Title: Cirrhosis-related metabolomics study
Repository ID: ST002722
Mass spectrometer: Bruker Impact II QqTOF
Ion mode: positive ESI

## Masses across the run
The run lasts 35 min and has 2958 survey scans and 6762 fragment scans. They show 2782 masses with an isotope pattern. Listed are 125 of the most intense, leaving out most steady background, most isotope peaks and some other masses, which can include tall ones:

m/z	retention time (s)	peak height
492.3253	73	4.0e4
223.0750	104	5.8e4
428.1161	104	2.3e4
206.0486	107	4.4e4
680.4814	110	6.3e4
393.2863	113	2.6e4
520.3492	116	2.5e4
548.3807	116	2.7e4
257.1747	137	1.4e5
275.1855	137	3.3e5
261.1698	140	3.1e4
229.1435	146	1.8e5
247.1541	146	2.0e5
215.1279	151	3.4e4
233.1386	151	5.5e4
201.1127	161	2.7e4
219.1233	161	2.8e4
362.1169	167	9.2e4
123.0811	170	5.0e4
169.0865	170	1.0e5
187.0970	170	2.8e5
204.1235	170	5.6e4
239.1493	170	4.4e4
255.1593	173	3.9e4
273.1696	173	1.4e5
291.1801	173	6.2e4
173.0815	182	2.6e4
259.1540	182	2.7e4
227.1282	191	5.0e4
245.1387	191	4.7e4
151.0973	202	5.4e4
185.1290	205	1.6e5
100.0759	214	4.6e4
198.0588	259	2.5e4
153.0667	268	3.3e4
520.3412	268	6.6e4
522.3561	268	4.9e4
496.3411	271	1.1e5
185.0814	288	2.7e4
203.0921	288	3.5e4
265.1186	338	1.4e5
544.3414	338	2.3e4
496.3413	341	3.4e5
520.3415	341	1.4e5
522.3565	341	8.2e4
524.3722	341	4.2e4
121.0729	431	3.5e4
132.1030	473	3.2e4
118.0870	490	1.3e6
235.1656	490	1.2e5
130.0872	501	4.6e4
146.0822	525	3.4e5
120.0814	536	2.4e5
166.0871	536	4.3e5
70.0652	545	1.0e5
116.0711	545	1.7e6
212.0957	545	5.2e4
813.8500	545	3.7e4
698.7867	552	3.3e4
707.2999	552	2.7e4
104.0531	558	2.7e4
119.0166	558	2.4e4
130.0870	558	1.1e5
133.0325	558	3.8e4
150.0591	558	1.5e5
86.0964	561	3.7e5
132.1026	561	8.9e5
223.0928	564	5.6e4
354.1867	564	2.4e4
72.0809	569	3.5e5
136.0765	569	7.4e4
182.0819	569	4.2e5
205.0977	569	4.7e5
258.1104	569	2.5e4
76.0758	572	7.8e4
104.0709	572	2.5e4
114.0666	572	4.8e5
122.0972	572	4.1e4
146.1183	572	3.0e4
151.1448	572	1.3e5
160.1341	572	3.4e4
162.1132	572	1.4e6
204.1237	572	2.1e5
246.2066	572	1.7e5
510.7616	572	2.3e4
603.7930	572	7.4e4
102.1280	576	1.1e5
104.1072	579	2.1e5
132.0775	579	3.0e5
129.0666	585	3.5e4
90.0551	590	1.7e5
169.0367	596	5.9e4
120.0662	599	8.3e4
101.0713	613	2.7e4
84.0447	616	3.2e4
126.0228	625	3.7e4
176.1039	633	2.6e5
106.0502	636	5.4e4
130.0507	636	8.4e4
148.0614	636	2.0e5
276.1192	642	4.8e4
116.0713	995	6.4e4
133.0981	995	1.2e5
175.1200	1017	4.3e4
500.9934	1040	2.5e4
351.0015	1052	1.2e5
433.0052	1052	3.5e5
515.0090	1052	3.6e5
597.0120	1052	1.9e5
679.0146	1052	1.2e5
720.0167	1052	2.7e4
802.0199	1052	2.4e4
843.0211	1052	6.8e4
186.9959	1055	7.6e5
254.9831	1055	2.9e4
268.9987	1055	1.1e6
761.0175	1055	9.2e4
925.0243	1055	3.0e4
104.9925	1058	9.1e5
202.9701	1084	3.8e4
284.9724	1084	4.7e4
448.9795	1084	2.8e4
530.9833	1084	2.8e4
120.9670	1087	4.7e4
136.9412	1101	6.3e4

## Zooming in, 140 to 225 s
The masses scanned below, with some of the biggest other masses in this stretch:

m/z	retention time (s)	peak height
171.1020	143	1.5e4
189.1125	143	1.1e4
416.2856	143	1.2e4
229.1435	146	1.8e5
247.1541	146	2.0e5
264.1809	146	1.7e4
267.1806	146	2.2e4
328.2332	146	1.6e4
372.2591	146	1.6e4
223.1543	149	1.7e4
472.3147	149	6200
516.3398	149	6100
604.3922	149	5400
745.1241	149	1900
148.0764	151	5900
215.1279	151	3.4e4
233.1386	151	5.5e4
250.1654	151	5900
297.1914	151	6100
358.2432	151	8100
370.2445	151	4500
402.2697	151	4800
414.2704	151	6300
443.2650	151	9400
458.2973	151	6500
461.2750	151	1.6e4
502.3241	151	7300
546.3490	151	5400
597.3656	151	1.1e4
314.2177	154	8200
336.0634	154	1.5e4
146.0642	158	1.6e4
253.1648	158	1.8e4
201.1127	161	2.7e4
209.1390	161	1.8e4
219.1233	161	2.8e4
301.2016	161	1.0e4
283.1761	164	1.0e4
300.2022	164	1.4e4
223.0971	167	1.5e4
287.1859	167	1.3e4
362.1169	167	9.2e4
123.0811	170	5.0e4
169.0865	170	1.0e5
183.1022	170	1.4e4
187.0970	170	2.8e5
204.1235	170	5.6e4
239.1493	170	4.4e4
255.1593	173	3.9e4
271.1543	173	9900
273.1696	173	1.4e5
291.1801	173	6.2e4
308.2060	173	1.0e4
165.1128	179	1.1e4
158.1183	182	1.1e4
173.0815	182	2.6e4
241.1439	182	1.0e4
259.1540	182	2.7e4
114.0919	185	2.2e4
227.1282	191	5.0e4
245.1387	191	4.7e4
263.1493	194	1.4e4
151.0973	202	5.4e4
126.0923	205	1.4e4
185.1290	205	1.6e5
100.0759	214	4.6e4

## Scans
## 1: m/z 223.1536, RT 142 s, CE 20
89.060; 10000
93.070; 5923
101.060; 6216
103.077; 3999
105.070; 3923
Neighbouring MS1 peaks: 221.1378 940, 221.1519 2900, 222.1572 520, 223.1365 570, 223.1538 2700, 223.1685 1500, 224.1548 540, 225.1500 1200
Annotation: Likely formula C10H22O5 ([M+H]+, ion C10H23O5+).
Peak assignments: 89.060 C4H9O2+; 93.070 C7H9+; 101.060 C5H9O2+; 103.077 C5H11O2+; 105.070 C8H9+

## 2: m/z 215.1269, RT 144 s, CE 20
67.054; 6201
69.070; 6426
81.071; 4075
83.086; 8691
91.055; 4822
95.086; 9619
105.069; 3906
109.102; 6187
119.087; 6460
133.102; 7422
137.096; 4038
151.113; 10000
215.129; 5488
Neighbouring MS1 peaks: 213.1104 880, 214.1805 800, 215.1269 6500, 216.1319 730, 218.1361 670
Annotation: Likely formula C11H18O4 ([M+H]+, ion C11H19O4+).
Peak assignments: 67.054 C5H7+; 69.070 C5H9+; 81.071 C6H9+; 83.086 C6H11+; 91.055 C7H7+; 95.086 C7H11+; 105.069 C8H9+; 109.102 C8H13+; 119.087 C9H11+; 133.102 C10H13+; 137.096 C9H13O+ (loss of C2H6O3); 151.113 C10H15O+ (loss of CH2O2 + H2O); 215.129 precursor

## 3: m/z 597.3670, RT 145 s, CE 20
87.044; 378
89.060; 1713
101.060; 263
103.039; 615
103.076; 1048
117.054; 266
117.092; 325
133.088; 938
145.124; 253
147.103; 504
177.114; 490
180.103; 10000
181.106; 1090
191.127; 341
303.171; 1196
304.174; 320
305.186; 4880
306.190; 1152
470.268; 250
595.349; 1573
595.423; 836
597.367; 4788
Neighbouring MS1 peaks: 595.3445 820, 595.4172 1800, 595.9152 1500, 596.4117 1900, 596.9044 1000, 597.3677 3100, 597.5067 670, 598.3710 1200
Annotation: Tentatively Stercobilinogen, CCC1C(=O)NC(Cc2[nH]c(Cc3[nH]c(CC4NC(=O)C(C)C4CC)c(C)c3CCC(=O)O)c(CCC(=O)O)c2C)C1C (C33H48N4O6, [M+H]+). Likely class: Tetrapyrroles and derivatives.
Candidates for C33H48N4O6 [M+H]+, with the chance of each: Stercobilinogen, CCC1C(=O)NC(Cc2[nH]c(Cc3[nH]c(CC4NC(=O)C(C)C4CC)c(C)c3CCC(=O)O)c(CCC(=O)O)c2C)C1C: 0.69; none of these: 0.31
Peak assignments: 103.039 C4H7O3+; 103.076 C5H11O2+; 147.103 C7H15O3+; 180.103 C10H14NO2+; 597.367 precursor

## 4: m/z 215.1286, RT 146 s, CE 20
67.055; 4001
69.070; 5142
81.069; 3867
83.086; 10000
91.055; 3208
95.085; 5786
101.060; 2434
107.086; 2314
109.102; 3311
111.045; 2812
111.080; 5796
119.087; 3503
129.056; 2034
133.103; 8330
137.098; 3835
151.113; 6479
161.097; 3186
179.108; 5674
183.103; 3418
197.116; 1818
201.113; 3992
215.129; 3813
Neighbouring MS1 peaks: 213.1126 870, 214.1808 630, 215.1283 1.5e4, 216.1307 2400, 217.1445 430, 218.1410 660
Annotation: The ion is C11H19O4+.
Peak assignments: 67.055 C5H7+; 69.070 C5H9+; 81.069 C6H9+; 83.086 C6H11+; 91.055 C7H7+; 95.085 C7H11+; 101.060 C5H9O2+; 107.086 C8H11+; 109.102 C8H13+; 111.045 C6H7O2+; 111.080 C7H11O+; 119.087 C9H11+; 129.056 C6H9O3+ (loss of C5H10O); 133.103 C10H13+; 137.098 C9H13O+ (loss of C2H6O3); 151.113 C10H15O+ (loss of CH2O2 + H2O); 161.097 C11H13O+ (loss of 3 H2O); 179.108 C11H15O2+ (loss of 2 H2O); 183.103 C10H15O3+ (loss of CH4O); 197.116 C11H17O3+ (loss of H2O); 201.113 C10H17O4+ (loss of CH2); 215.129 precursor

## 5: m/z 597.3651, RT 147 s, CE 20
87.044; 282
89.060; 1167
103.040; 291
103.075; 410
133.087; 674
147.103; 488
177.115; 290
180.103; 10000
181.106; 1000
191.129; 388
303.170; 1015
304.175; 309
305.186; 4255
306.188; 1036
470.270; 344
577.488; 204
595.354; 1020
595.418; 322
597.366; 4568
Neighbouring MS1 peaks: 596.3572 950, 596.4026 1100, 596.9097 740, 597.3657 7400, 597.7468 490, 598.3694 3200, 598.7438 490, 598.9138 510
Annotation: [M+H]+ of C33H48N4O6, probably Stercobilinogen, CCC1C(=O)NC(Cc2[nH]c(Cc3[nH]c(CC4NC(=O)C(C)C4CC)c(C)c3CCC(=O)O)c(CCC(=O)O)c2C)C1C. Likely class: Tetrapyrroles and derivatives.
Candidates for C33H48N4O6 [M+H]+, with the chance of each: Stercobilinogen, CCC1C(=O)NC(Cc2[nH]c(Cc3[nH]c(CC4NC(=O)C(C)C4CC)c(C)c3CCC(=O)O)c(CCC(=O)O)c2C)C1C: 0.70; none of these: 0.30
Peak assignments: 103.075 C5H11O2+; 147.103 C7H15O3+; 180.103 C10H14NO2+; 597.366 precursor

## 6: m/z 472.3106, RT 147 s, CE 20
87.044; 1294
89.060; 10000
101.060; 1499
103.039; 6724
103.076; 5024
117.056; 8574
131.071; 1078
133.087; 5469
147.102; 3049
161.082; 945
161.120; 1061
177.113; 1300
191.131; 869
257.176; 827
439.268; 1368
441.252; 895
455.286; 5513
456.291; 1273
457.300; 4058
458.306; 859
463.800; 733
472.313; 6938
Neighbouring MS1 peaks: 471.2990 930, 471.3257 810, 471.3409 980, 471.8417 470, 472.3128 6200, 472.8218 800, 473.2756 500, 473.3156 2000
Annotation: Likely formula C21H42O10 ([M+NH4]+, ion C21H46NO10+). Likely class: Carboxylic acids and derivatives.
Candidates for C21H42O10 [M+NH4]+, with the chance of each: CCCCOCCOCCOCCOCCOCCOCCOCCOCC(=O)OC: 0.47; CC(C)(C)OC(=O)CCOCCOCCOCCOCCOCCOCCOCCO: 0.04; none of these: 0.49
Peak assignments: 87.044 C4H7O2+; 89.060 C4H9O2+; 101.060 C5H9O2+; 103.039 C4H7O3+; 103.076 C5H11O2+; 117.056 C5H9O3+; 131.071 C6H11O3+; 133.087 C6H13O3+; 147.102 C7H15O3+; 161.082 C7H13O4+; 161.120 C8H17O3+; 177.113 C8H17O4+; 191.131 C9H19O4+; 257.176 C14H25O4+; 455.286 C21H43O10+ (loss of NH3); 472.313 precursor

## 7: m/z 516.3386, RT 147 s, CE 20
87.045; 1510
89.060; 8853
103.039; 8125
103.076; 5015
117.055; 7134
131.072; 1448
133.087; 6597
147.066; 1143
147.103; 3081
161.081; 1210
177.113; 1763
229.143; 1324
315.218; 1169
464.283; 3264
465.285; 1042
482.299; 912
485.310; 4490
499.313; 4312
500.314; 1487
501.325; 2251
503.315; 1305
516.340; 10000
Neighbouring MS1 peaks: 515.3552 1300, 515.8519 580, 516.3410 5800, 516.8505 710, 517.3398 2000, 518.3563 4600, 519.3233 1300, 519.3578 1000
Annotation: The ion is C23H50NO11+.
Peak assignments: 87.045 C4H7O2+; 89.060 C4H9O2+; 103.039 C4H7O3+; 103.076 C5H11O2+; 117.055 C5H9O3+; 131.072 C6H11O3+; 133.087 C6H13O3+; 147.066 C6H11O4+; 147.103 C7H15O3+; 161.081 C7H13O4+; 177.113 C8H17O4+; 229.143 C12H21O4+; 464.283 C22H42NO9+; 482.299 C22H44NO10+; 499.313 C23H47O11+ (loss of NH3); 516.340 precursor

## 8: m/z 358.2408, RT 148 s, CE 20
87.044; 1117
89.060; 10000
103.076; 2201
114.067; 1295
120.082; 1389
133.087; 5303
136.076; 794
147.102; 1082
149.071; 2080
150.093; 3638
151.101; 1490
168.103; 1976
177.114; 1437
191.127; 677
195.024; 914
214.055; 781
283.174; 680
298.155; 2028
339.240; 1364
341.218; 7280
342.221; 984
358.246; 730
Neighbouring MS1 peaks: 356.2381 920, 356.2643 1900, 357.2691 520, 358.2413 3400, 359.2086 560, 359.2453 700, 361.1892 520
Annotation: The ion is C15H36NO8+. Likely class: Organooxygen compounds. This scan alone may not settle the call.
Peak assignments: 87.044 C4H7O2+; 89.060 C4H9O2+; 103.076 C5H11O2+; 133.087 C6H13O3+; 147.102 C7H15O3+; 150.093 C9H12NO+; 168.103 C9H14NO2+; 177.114 C8H17O4+; 191.127 C9H19O4+; 283.174 C12H27O7+ (loss of C3H9NO); 341.218 C15H33O8+ (loss of NH3); 358.246 precursor

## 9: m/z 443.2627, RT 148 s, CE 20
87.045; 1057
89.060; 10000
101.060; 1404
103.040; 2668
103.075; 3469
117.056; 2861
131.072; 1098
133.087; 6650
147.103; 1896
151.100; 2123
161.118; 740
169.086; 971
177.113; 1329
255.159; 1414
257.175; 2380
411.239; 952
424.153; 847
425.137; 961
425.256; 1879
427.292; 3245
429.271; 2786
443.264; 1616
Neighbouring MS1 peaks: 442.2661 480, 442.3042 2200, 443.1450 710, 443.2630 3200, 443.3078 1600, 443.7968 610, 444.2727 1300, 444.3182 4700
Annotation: Neutral losses: H2O to 425.256. Low-mass fragments fit 89.060 C4H9O2+, 87.045 C4H7O2+. Possible markers: 89.060 (polyethylene glycol unit).

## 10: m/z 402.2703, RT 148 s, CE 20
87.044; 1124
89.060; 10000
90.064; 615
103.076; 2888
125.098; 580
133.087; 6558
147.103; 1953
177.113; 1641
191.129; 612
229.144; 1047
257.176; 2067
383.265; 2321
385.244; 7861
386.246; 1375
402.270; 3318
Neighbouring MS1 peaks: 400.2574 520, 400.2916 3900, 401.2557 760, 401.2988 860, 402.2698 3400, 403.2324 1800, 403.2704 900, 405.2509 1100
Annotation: [M+NH4]+ of C17H36O9, probably COCCOCCOCCOCCOCCOCCOCCOCCO. Likely class: Organooxygen compounds.
Candidates for C17H36O9 [M+NH4]+, with the chance of each: COCCOCCOCCOCCOCCOCCOCCOCCO: 0.74; none of these: 0.26
Peak assignments: 87.044 C4H7O2+; 89.060 C4H9O2+; 103.076 C5H11O2+ (piece *CCOCCOC); 125.098 C8H13O+; 133.087 C6H13O3+; 147.103 C7H15O3+ (piece *CCOCCOCCOC); 177.113 C8H17O4+; 191.129 C9H19O4+ (piece *CCOCCOCCOCCOC); 257.176 C14H25O4+; 385.244 C17H37O9+ (loss of NH3); 402.270 precursor

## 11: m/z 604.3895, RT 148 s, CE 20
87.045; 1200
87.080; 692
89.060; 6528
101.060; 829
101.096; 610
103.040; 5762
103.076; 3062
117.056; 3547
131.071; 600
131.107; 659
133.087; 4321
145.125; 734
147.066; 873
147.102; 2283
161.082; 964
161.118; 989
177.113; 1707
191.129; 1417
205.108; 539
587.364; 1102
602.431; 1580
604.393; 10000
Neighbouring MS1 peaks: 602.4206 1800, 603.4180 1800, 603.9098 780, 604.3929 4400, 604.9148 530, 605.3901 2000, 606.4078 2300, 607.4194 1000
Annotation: Likely formula C27H54O13 ([M+NH4]+, ion C27H58NO13+).
Candidates for C27H54O13 [M+NH4]+, with the chance of each: COCCOCCOCCOCCOCCOCCOCCOCCOCCOCCOCC(=O)OC(C)(C)C: 0.10; none of these: 0.90
Peak assignments: 87.045 C4H7O2+; 87.080 C5H11O+; 89.060 C4H9O2+; 101.060 C5H9O2+; 101.096 C6H13O+; 103.040 C4H7O3+; 103.076 C5H11O2+; 117.056 C5H9O3+; 131.071 C6H11O3+; 131.107 C7H15O2+; 133.087 C6H13O3+; 145.125 C8H17O2+; 147.066 C6H11O4+; 147.102 C7H15O3+; 161.082 C7H13O4+; 161.118 C8H17O3+; 177.113 C8H17O4+; 191.129 C9H19O4+; 205.108 C9H17O5+; 587.364 C27H55O13+ (loss of NH3); 604.393 precursor

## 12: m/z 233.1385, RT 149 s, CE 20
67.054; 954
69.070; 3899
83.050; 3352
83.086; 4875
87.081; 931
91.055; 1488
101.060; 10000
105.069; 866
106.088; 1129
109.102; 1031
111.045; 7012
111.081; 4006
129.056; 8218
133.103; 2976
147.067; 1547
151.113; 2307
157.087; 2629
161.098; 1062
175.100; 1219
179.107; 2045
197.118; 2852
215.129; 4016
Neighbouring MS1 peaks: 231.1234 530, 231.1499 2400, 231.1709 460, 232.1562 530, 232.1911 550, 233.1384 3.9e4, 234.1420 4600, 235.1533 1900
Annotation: Likely formula C11H20O5 ([M+H]+, ion C11H21O5+).
Candidates for C11H20O5 [M+H]+, with the chance of each: neopentyl glycol adipate, CC(C)(CO)COC(=O)CCCCC(=O)O: 0.11; none of these: 0.89
Peak assignments: 67.054 C5H7+; 69.070 C5H9+; 83.050 C5H7O+; 83.086 C6H11+; 87.081 C5H11O+; 91.055 C7H7+; 101.060 C5H9O2+; 105.069 C8H9+; 109.102 C8H13+; 111.045 C6H7O2+; 111.081 C7H11O+; 129.056 C6H9O3+; 133.103 C10H13+; 147.067 C6H11O4+ (loss of C5H10O); 151.113 C10H15O+; 157.087 C8H13O3+ (loss of C3H8O2); 161.098 C11H13O+; 179.107 C11H15O2+ (loss of 3 H2O); 197.118 C11H17O3+ (loss of 2 H2O); 215.129 C11H19O4+ (loss of H2O)

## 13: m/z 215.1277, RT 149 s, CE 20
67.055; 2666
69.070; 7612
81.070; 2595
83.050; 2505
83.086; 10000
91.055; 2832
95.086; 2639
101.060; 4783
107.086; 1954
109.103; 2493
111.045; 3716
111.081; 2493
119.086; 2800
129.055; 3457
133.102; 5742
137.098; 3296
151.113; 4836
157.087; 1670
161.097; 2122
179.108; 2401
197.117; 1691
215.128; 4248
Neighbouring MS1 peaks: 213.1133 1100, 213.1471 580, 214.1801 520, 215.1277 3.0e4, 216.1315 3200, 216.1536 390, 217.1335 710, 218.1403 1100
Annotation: Elutes with scan 12, and the two masses fit one molecule, C11H20O5, as [M+H]+ there and [M+H-H2O]+ here. So this ion is probably C11H19O4+.
Peak assignments: 67.055 C5H7+; 69.070 C5H9+; 81.070 C6H9+; 83.050 C5H7O+; 83.086 C6H11+; 91.055 C7H7+; 95.086 C7H11+; 101.060 C5H9O2+; 107.086 C8H11+; 109.103 C8H13+; 111.045 C6H7O2+; 111.081 C7H11O+; 119.086 C9H11+; 129.055 C6H9O3+ (loss of C5H10O); 133.102 C10H13+; 137.098 C9H13O+ (loss of C2H6O3); 151.113 C10H15O+ (loss of CH2O2 + H2O); 157.087 C8H13O3+ (loss of C3H6O); 161.097 C11H13O+ (loss of 3 H2O); 179.108 C11H15O2+ (loss of 2 H2O); 197.117 C11H17O3+ (loss of H2O); 215.128 precursor

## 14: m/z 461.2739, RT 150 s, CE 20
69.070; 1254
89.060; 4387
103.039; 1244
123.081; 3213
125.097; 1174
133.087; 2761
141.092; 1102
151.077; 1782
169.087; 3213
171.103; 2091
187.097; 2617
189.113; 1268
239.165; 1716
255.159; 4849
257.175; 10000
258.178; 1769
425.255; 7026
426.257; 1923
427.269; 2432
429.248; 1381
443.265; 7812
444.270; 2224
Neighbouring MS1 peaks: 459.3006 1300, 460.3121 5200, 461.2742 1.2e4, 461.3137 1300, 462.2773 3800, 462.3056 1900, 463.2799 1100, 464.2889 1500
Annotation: Best ion formula, uncertain: C23H41O9+.
Peak assignments: 69.070 C5H9+; 89.060 C4H9O2+; 103.039 C4H7O3+; 123.081 C8H11O+; 125.097 C8H13O+; 133.087 C6H13O3+; 141.092 C8H13O2+; 151.077 C9H11O2+; 169.087 C9H13O3+; 171.103 C9H15O3+; 187.097 C9H15O4+; 189.113 C9H17O4+; 239.165 C14H23O3+; 255.159 C14H23O4+; 257.175 C14H25O4+; 425.255 C23H37O7+ (loss of 2 H2O); 429.248 C22H37O8+ (loss of CH4O); 443.265 C23H39O8+ (loss of H2O)

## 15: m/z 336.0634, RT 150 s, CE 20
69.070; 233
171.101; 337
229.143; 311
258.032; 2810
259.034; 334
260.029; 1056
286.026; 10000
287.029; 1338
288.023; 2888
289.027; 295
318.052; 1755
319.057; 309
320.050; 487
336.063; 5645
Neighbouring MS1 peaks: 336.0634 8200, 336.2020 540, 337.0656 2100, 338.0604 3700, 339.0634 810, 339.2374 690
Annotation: Likely formula C16H14ClNO5 ([M+H]+, ion C16H15ClNO5+).
Candidates for C16H14ClNO5 [M+H]+, with the chance of each: COC(=O)c1c(C)nc(CO)c(C(=O)O)c1-c1ccccc1Cl: 0.43; COC(=O)c1c(CO)nc(C)c(C(=O)O)c1-c1ccccc1Cl (in silico): 0.04; COCC(=O)N(c1ccccc1O)c1cc(Cl)ccc1C(=O)O: 0.04; none of these: 0.49
Peak assignments: 258.032 C14H9ClNO2+ (loss of C2H6O3); 286.026 C15H9ClNO3+; 318.052 C16H13ClNO4+ (loss of H2O); 336.063 precursor

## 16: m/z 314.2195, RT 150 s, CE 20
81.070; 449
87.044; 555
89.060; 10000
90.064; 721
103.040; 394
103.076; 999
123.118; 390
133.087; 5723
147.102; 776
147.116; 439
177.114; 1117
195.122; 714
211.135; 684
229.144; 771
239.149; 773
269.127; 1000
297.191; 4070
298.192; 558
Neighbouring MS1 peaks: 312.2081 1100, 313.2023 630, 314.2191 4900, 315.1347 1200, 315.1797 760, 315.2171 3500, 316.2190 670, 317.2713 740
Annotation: Likely formula C13H28O7 ([M+NH4]+, ion C13H32NO7+). Likely class: Organooxygen compounds.
Peak assignments: 81.070 C6H9+; 87.044 C4H7O2+; 89.060 C4H9O2+; 103.076 C5H11O2+; 133.087 C6H13O3+; 147.102 C7H15O3+; 147.116 C11H15+; 195.122 C8H19O5+; 211.135 C12H19O3+; 229.144 C12H21O4+; 239.149 C10H23O6+ (loss of C3H9NO); 297.191 C13H29O7+ (loss of NH3)

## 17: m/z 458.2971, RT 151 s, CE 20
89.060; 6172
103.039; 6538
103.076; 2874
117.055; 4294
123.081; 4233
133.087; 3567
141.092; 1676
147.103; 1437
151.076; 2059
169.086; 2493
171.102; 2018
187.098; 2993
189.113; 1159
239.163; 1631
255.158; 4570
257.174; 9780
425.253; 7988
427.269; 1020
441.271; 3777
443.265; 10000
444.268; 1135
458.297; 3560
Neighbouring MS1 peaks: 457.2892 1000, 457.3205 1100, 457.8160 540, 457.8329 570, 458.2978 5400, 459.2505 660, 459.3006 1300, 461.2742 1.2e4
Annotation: Likely formula C20H40O10 ([M+NH4]+, ion C20H44NO10+). This scan alone may not settle the call.
Candidates for C20H40O10 [M+NH4]+, with the chance of each: COC(=O)COCCOCCOCCOCCOCCOCCOCCOC(C)C: 0.15; CC(C)(C)OC(=O)COCCOCCOCCOCCOCCOCCOCCO: 0.10; none of these: 0.75
Peak assignments: 89.060 C4H9O2+; 103.039 C4H7O3+; 103.076 C5H11O2+; 117.055 C5H9O3+; 123.081 C8H11O+; 133.087 C6H13O3+; 141.092 C8H13O2+; 147.103 C7H15O3+; 151.076 C9H11O2+; 169.086 C9H13O3+; 171.102 C9H15O3+; 187.098 C9H15O4+; 189.113 C9H17O4+; 239.163 C14H23O3+; 441.271 C20H41O10+ (loss of NH3); 458.297 precursor

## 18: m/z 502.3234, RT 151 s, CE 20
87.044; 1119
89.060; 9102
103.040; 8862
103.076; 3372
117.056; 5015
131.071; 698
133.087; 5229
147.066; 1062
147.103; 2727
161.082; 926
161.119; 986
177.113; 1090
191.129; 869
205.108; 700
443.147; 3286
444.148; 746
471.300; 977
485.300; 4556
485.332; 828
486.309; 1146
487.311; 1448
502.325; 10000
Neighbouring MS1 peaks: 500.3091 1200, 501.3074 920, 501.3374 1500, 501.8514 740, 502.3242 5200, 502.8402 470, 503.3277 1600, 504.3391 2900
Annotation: Likely formula C22H44O11 ([M+NH4]+, ion C22H48NO11+). Likely class: Carboxylic acids and derivatives.
Candidates for C22H44O11 [M+NH4]+, with the chance of each: COC(=O)COCCOCCOCCOCCOCCOCCOCCOCCOC(C)C: 0.27; CC(C)(C)OC(=O)COCCOCCOCCOCCOCCOCCOCCOCCO: 0.11; COCCOCCOCCOCCOCCOCCOCCOCCOCC(=O)OC(C)C (in silico): 0.06; none of these: 0.56
Peak assignments: 87.044 C4H7O2+; 89.060 C4H9O2+; 103.040 C4H7O3+; 103.076 C5H11O2+; 117.056 C5H9O3+; 131.071 C6H11O3+; 133.087 C6H13O3+; 147.066 C6H11O4+; 147.103 C7H15O3+; 161.082 C7H13O4+; 161.119 C8H17O3+; 177.113 C8H17O4+; 191.129 C9H19O4+; 205.108 C9H17O5+; 485.300 C22H45O11+ (loss of NH3); 502.325 precursor

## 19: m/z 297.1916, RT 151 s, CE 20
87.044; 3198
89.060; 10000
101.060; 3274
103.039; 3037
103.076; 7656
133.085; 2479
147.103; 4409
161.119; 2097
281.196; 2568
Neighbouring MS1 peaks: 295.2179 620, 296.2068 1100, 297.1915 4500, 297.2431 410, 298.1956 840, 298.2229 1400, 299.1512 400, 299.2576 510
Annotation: Elutes with scan 16, and together they fit one molecule, C13H28O7, as [M+NH4]+ there and [M+H]+ here. Tentatively hexaethylene glycol monomethyl ether, COCCOCCOCCOCCOCCOCCO (C13H28O7, [M+H]+). Likely class: Organooxygen compounds.
Candidates for C13H28O7 [M+H]+, with the chance of each: hexaethylene glycol monomethyl ether, COCCOCCOCCOCCOCCOCCO: 0.65; none of these: 0.35
Peak assignments: 87.044 C4H7O2+; 89.060 C4H9O2+; 101.060 C5H9O2+; 103.039 C4H7O3+; 103.076 C5H11O2+; 133.085 C6H13O3+; 147.103 C7H15O3+; 161.119 C8H17O3+

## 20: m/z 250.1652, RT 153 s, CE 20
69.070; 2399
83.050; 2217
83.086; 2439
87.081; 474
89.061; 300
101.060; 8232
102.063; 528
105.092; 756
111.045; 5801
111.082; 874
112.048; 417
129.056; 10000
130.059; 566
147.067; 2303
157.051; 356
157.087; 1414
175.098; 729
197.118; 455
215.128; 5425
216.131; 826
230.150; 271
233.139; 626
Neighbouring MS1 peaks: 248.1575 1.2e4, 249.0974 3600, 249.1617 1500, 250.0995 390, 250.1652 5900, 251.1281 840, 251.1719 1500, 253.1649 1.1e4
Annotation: Comes out with scan 12, and together they fit one molecule, C11H20O5, as [M+H]+ there and [M+NH4]+ here. Tentatively neopentyl glycol adipate, CC(C)(CO)COC(=O)CCCCC(=O)O (C11H20O5, [M+NH4]+). Likely class: Hydroxy acids and derivatives.
Candidates for C11H20O5 [M+NH4]+, with the chance of each: neopentyl glycol adipate, CC(C)(CO)COC(=O)CCCCC(=O)O: 0.63; 6-(2-hydroxypentoxy)-6-oxohexanoic acid, CCCC(O)COC(=O)CCCCC(=O)O: 0.04; 6-(3-hydroxypentoxy)-6-oxohexanoic acid, CCC(O)CCOC(=O)CCCCC(=O)O: 0.04; 6-(5-hydroxypentoxy)-6-oxohexanoic acid, O=C(O)CCCCC(=O)OCCCCCO: 0.03; none of these: 0.26
Peak assignments: 69.070 C5H9+; 83.050 C5H7O+; 83.086 C6H11+; 87.081 C5H11O+; 101.060 C5H9O2+; 105.092 C5H13O2+; 111.045 C6H7O2+; 111.082 C7H11O+; 129.056 C6H9O3+; 147.067 C6H11O4+; 157.087 C8H13O3+; 175.098 C8H15O4+ (loss of C3H9NO); 197.118 C11H17O3+ (loss of 2 H2O + NH3); 215.128 C11H19O4+ (loss of H2O + NH3); 233.139 C11H21O5+ (loss of NH3)

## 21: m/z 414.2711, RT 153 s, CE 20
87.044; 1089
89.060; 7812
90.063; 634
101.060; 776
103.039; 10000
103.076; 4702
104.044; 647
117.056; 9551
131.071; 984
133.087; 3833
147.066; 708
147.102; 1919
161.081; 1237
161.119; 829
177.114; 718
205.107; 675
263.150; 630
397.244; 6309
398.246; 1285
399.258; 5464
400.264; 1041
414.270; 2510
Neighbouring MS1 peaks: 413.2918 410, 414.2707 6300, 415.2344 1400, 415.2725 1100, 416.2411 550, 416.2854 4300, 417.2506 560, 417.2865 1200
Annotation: Likely formula C18H36O9 ([M+NH4]+, ion C18H40NO9+). Likely class: Carboxylic acids and derivatives.
Candidates for C18H36O9 [M+NH4]+, with the chance of each: COC(=O)COCCOCCOCCOCCOCCOCCOC(C)C: 0.38; CC(C)(C)OC(=O)COCCOCCOCCOCCOCCOCCO: 0.06; none of these: 0.56
Peak assignments: 87.044 C4H7O2+; 89.060 C4H9O2+; 101.060 C5H9O2+; 103.039 C4H7O3+; 103.076 C5H11O2+; 117.056 C5H9O3+; 131.071 C6H11O3+; 133.087 C6H13O3+; 147.066 C6H11O4+; 147.102 C7H15O3+; 161.081 C7H13O4+; 161.119 C8H17O3+; 177.114 C8H17O4+; 205.107 C9H17O5+; 397.244 C18H37O9+ (loss of NH3); 414.270 precursor

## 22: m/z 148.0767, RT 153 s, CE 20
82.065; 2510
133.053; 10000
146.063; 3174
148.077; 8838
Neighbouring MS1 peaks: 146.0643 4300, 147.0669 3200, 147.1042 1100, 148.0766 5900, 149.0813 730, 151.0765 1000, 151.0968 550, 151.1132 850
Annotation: Likely formula C9H9NO ([M+H]+, ion C9H10NO+).
Peak assignments: 82.065 C5H8N+ (loss of C4H2O); 148.077 precursor

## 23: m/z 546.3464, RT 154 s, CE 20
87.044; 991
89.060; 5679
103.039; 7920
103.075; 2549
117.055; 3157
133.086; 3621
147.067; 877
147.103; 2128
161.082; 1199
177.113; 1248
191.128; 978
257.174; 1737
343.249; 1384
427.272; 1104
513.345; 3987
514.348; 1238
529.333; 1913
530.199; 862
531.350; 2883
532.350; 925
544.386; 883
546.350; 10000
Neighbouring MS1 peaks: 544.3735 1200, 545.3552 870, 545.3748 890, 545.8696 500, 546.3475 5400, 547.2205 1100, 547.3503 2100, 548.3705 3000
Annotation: Likely formula C24H48O12 ([M+NH4]+, ion C24H52NO12+). Likely class: Carboxylic acids and derivatives. This scan alone may not settle the call.
Candidates for C24H48O12 [M+NH4]+, with the chance of each: COC(=O)COCCOCCOCCOCCOCCOCCOCCOCCOCCOC(C)C: 0.13; CC(C)(C)OC(=O)COCCOCCOCCOCCOCCOCCOCCOCCOCCO: 0.08; COCCOCCOCCOCCOCCOCCOCCOCCOCCOCC(=O)OC(C)C (in silico): 0.04; none of these: 0.75
Peak assignments: 87.044 C4H7O2+; 89.060 C4H9O2+; 103.039 C4H7O3+; 103.075 C5H11O2+; 117.055 C5H9O3+; 133.086 C6H13O3+; 147.067 C6H11O4+; 147.103 C7H15O3+; 161.082 C7H13O4+; 177.113 C8H17O4+; 191.128 C9H19O4+; 257.174 C14H25O4+; 427.272 C23H39O7+; 546.350 precursor

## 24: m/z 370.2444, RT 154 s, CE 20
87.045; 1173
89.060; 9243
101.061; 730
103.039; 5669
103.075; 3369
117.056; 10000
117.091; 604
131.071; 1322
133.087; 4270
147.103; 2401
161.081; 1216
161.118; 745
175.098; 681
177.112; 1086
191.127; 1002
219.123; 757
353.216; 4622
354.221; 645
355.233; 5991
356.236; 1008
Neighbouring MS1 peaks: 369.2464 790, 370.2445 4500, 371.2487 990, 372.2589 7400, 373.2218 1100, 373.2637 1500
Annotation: Likely formula C16H32O8 ([M+NH4]+, ion C16H36NO8+). This scan alone may not settle the call.
Peak assignments: 87.045 C4H7O2+; 89.060 C4H9O2+; 101.061 C5H9O2+; 103.039 C4H7O3+; 103.075 C5H11O2+; 117.056 C5H9O3+; 117.091 C6H13O2+; 131.071 C6H11O3+; 133.087 C6H13O3+; 147.103 C7H15O3+; 161.081 C7H13O4+; 161.118 C8H17O3+; 175.098 C8H15O4+; 177.112 C8H17O4+; 191.127 C9H19O4+; 353.216 C16H33O8+ (loss of NH3)

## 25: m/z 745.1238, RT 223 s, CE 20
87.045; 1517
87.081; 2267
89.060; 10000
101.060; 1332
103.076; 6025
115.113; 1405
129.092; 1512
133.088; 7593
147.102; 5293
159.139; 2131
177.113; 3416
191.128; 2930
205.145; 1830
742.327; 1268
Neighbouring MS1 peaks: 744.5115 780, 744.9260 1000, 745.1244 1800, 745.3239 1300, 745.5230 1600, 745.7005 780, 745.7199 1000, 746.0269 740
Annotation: Low-mass fragments fit 89.060 C4H9O2+, 87.045 C4H7O2+. Possible markers: 89.060 (polyethylene glycol unit). Tentative formulas, best first: C33H29O20+, score 0.15. The spectrum may be mixed.

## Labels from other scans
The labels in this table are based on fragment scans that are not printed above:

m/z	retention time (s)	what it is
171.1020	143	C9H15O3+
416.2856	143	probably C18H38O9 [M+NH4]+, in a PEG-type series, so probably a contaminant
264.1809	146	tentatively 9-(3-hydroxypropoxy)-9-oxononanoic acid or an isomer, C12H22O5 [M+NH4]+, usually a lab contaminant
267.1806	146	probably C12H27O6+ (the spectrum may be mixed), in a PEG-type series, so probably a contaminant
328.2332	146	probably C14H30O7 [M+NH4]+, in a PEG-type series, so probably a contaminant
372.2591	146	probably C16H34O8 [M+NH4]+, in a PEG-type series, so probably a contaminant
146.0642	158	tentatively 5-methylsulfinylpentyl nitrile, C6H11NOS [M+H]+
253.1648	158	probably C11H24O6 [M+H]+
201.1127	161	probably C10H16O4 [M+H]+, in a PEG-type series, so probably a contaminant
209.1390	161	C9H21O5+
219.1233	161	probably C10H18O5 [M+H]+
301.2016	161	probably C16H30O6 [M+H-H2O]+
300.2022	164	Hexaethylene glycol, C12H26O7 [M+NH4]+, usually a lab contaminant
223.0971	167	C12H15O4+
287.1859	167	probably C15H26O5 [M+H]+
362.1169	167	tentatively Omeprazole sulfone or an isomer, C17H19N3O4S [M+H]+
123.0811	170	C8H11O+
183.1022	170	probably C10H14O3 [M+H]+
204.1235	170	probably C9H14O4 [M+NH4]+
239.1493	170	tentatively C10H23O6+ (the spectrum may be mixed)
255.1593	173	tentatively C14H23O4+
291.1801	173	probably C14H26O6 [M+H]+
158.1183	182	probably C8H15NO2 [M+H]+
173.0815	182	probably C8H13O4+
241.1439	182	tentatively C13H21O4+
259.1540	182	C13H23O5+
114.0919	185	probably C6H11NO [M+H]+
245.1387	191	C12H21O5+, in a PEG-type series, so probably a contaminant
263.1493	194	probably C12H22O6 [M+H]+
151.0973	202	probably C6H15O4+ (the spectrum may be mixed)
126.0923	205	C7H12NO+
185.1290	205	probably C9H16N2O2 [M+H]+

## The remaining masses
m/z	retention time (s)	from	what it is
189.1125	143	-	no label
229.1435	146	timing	probably [M+H-H2O]+ of the molecule that gives 264.1809 (tentatively 9-(3-hydroxypropoxy)-9-oxononanoic acid or an isomer), usually a lab contaminant
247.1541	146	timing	probably [M+H]+ of the molecule that gives 264.1809 (tentatively 9-(3-hydroxypropoxy)-9-oxononanoic acid or an isomer), usually a lab contaminant
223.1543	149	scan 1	probably C10H22O5 [M+H]+, in a PEG-type series, so probably a contaminant
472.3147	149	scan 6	probably C21H42O10 [M+NH4]+, in a PEG-type series, so probably a contaminant
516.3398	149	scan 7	C23H50NO11+, in a PEG-type series, so probably a contaminant
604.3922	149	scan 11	probably C27H54O13 [M+NH4]+, in a PEG-type series, so probably a contaminant
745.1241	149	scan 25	no label
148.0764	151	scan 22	probably C9H9NO [M+H]+
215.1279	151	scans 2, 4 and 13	probably C11H18O4 [M+H]+
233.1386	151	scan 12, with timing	probably [M+H]+ of the molecule that gives 250.1654 (tentatively neopentyl glycol adipate), usually a lab contaminant
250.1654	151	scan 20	tentatively neopentyl glycol adipate, C11H20O5 [M+NH4]+, usually a lab contaminant
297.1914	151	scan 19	tentatively hexaethylene glycol monomethyl ether, C13H28O7 [M+H]+, usually a lab contaminant
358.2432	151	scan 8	probably C15H36NO8+, in a PEG-type series, so probably a contaminant
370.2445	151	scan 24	probably C16H32O8 [M+NH4]+, in a PEG-type series, so probably a contaminant
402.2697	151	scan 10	likely COCCOCCOCCOCCOCCOCCOCCOCCO, C17H36O9 [M+NH4]+, usually a lab contaminant
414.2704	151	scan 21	probably C18H36O9 [M+NH4]+, in a PEG-type series, so probably a contaminant
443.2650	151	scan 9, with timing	probably an in-source fragment of the molecule that gives 461.2750 (tentatively C23H41O9+)
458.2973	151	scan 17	probably C20H40O10 [M+NH4]+, in a PEG-type series, so probably a contaminant
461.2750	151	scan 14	tentatively C23H41O9+
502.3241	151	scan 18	probably C22H44O11 [M+NH4]+, in a PEG-type series, so probably a contaminant
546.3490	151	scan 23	probably C24H48O12 [M+NH4]+, in a PEG-type series, so probably a contaminant
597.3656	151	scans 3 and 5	likely Stercobilinogen, C33H48N4O6 [M+H]+
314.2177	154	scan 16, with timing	probably [M+NH4]+ of the molecule that gives 297.1914 (tentatively hexaethylene glycol monomethyl ether), usually a lab contaminant
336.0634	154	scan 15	probably C16H14ClNO5 [M+H]+
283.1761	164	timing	probably [M+H]+ of the molecule that gives 300.2022 (Hexaethylene glycol), usually a lab contaminant
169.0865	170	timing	probably [M+H-H2O]+ of the molecule that gives 204.1235 (C9H14O4)
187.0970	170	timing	probably [M+H]+ of the molecule that gives 204.1235 (C9H14O4)
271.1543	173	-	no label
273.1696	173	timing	probably [M+H-H2O]+ of the molecule that gives 291.1801 (C14H26O6)
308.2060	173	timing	probably [M+NH4]+ of the molecule that gives 291.1801 (C14H26O6)
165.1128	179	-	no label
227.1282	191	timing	probably [M+H-2H2O]+ of the molecule that gives 263.1493 (C12H22O6)
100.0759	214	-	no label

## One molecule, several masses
- At 146 s, 3 masses probably come from one molecule, tentatively 9-(3-hydroxypropoxy)-9-oxononanoic acid or an isomer (C12H22O5), usually a lab contaminant: 264.1809 [M+NH4]+, 247.1541 [M+H]+ and 229.1435 [M+H-H2O]+.
- At 151 s, 2 masses probably come from one molecule, tentatively hexaethylene glycol monomethyl ether (C13H28O7), usually a lab contaminant: 297.1914 [M+H]+ and 314.2177 [M+NH4]+.
- At 151 s, 2 masses probably come from one molecule, tentatively neopentyl glycol adipate (C11H20O5), usually a lab contaminant: 250.1654 [M+NH4]+ and 233.1386 [M+H]+.
- At 164 s, 2 masses probably come from one molecule, Hexaethylene glycol (C12H26O7), usually a lab contaminant: 300.2022 [M+NH4]+ and 283.1761 [M+H]+.
- At 170 s, 3 masses probably come from one molecule, C9H14O4: 204.1235 [M+NH4]+, 187.0970 [M+H]+ and 169.0865 [M+H-H2O]+.
- At 173 s, 3 masses probably come from one molecule, C14H26O6: 291.1801 [M+H]+, 308.2060 [M+NH4]+ and 273.1696 [M+H-H2O]+.
- At 194 s, 2 masses probably come from one molecule, C12H22O6: 263.1493 [M+H]+ and 227.1282 [M+H-2H2O]+.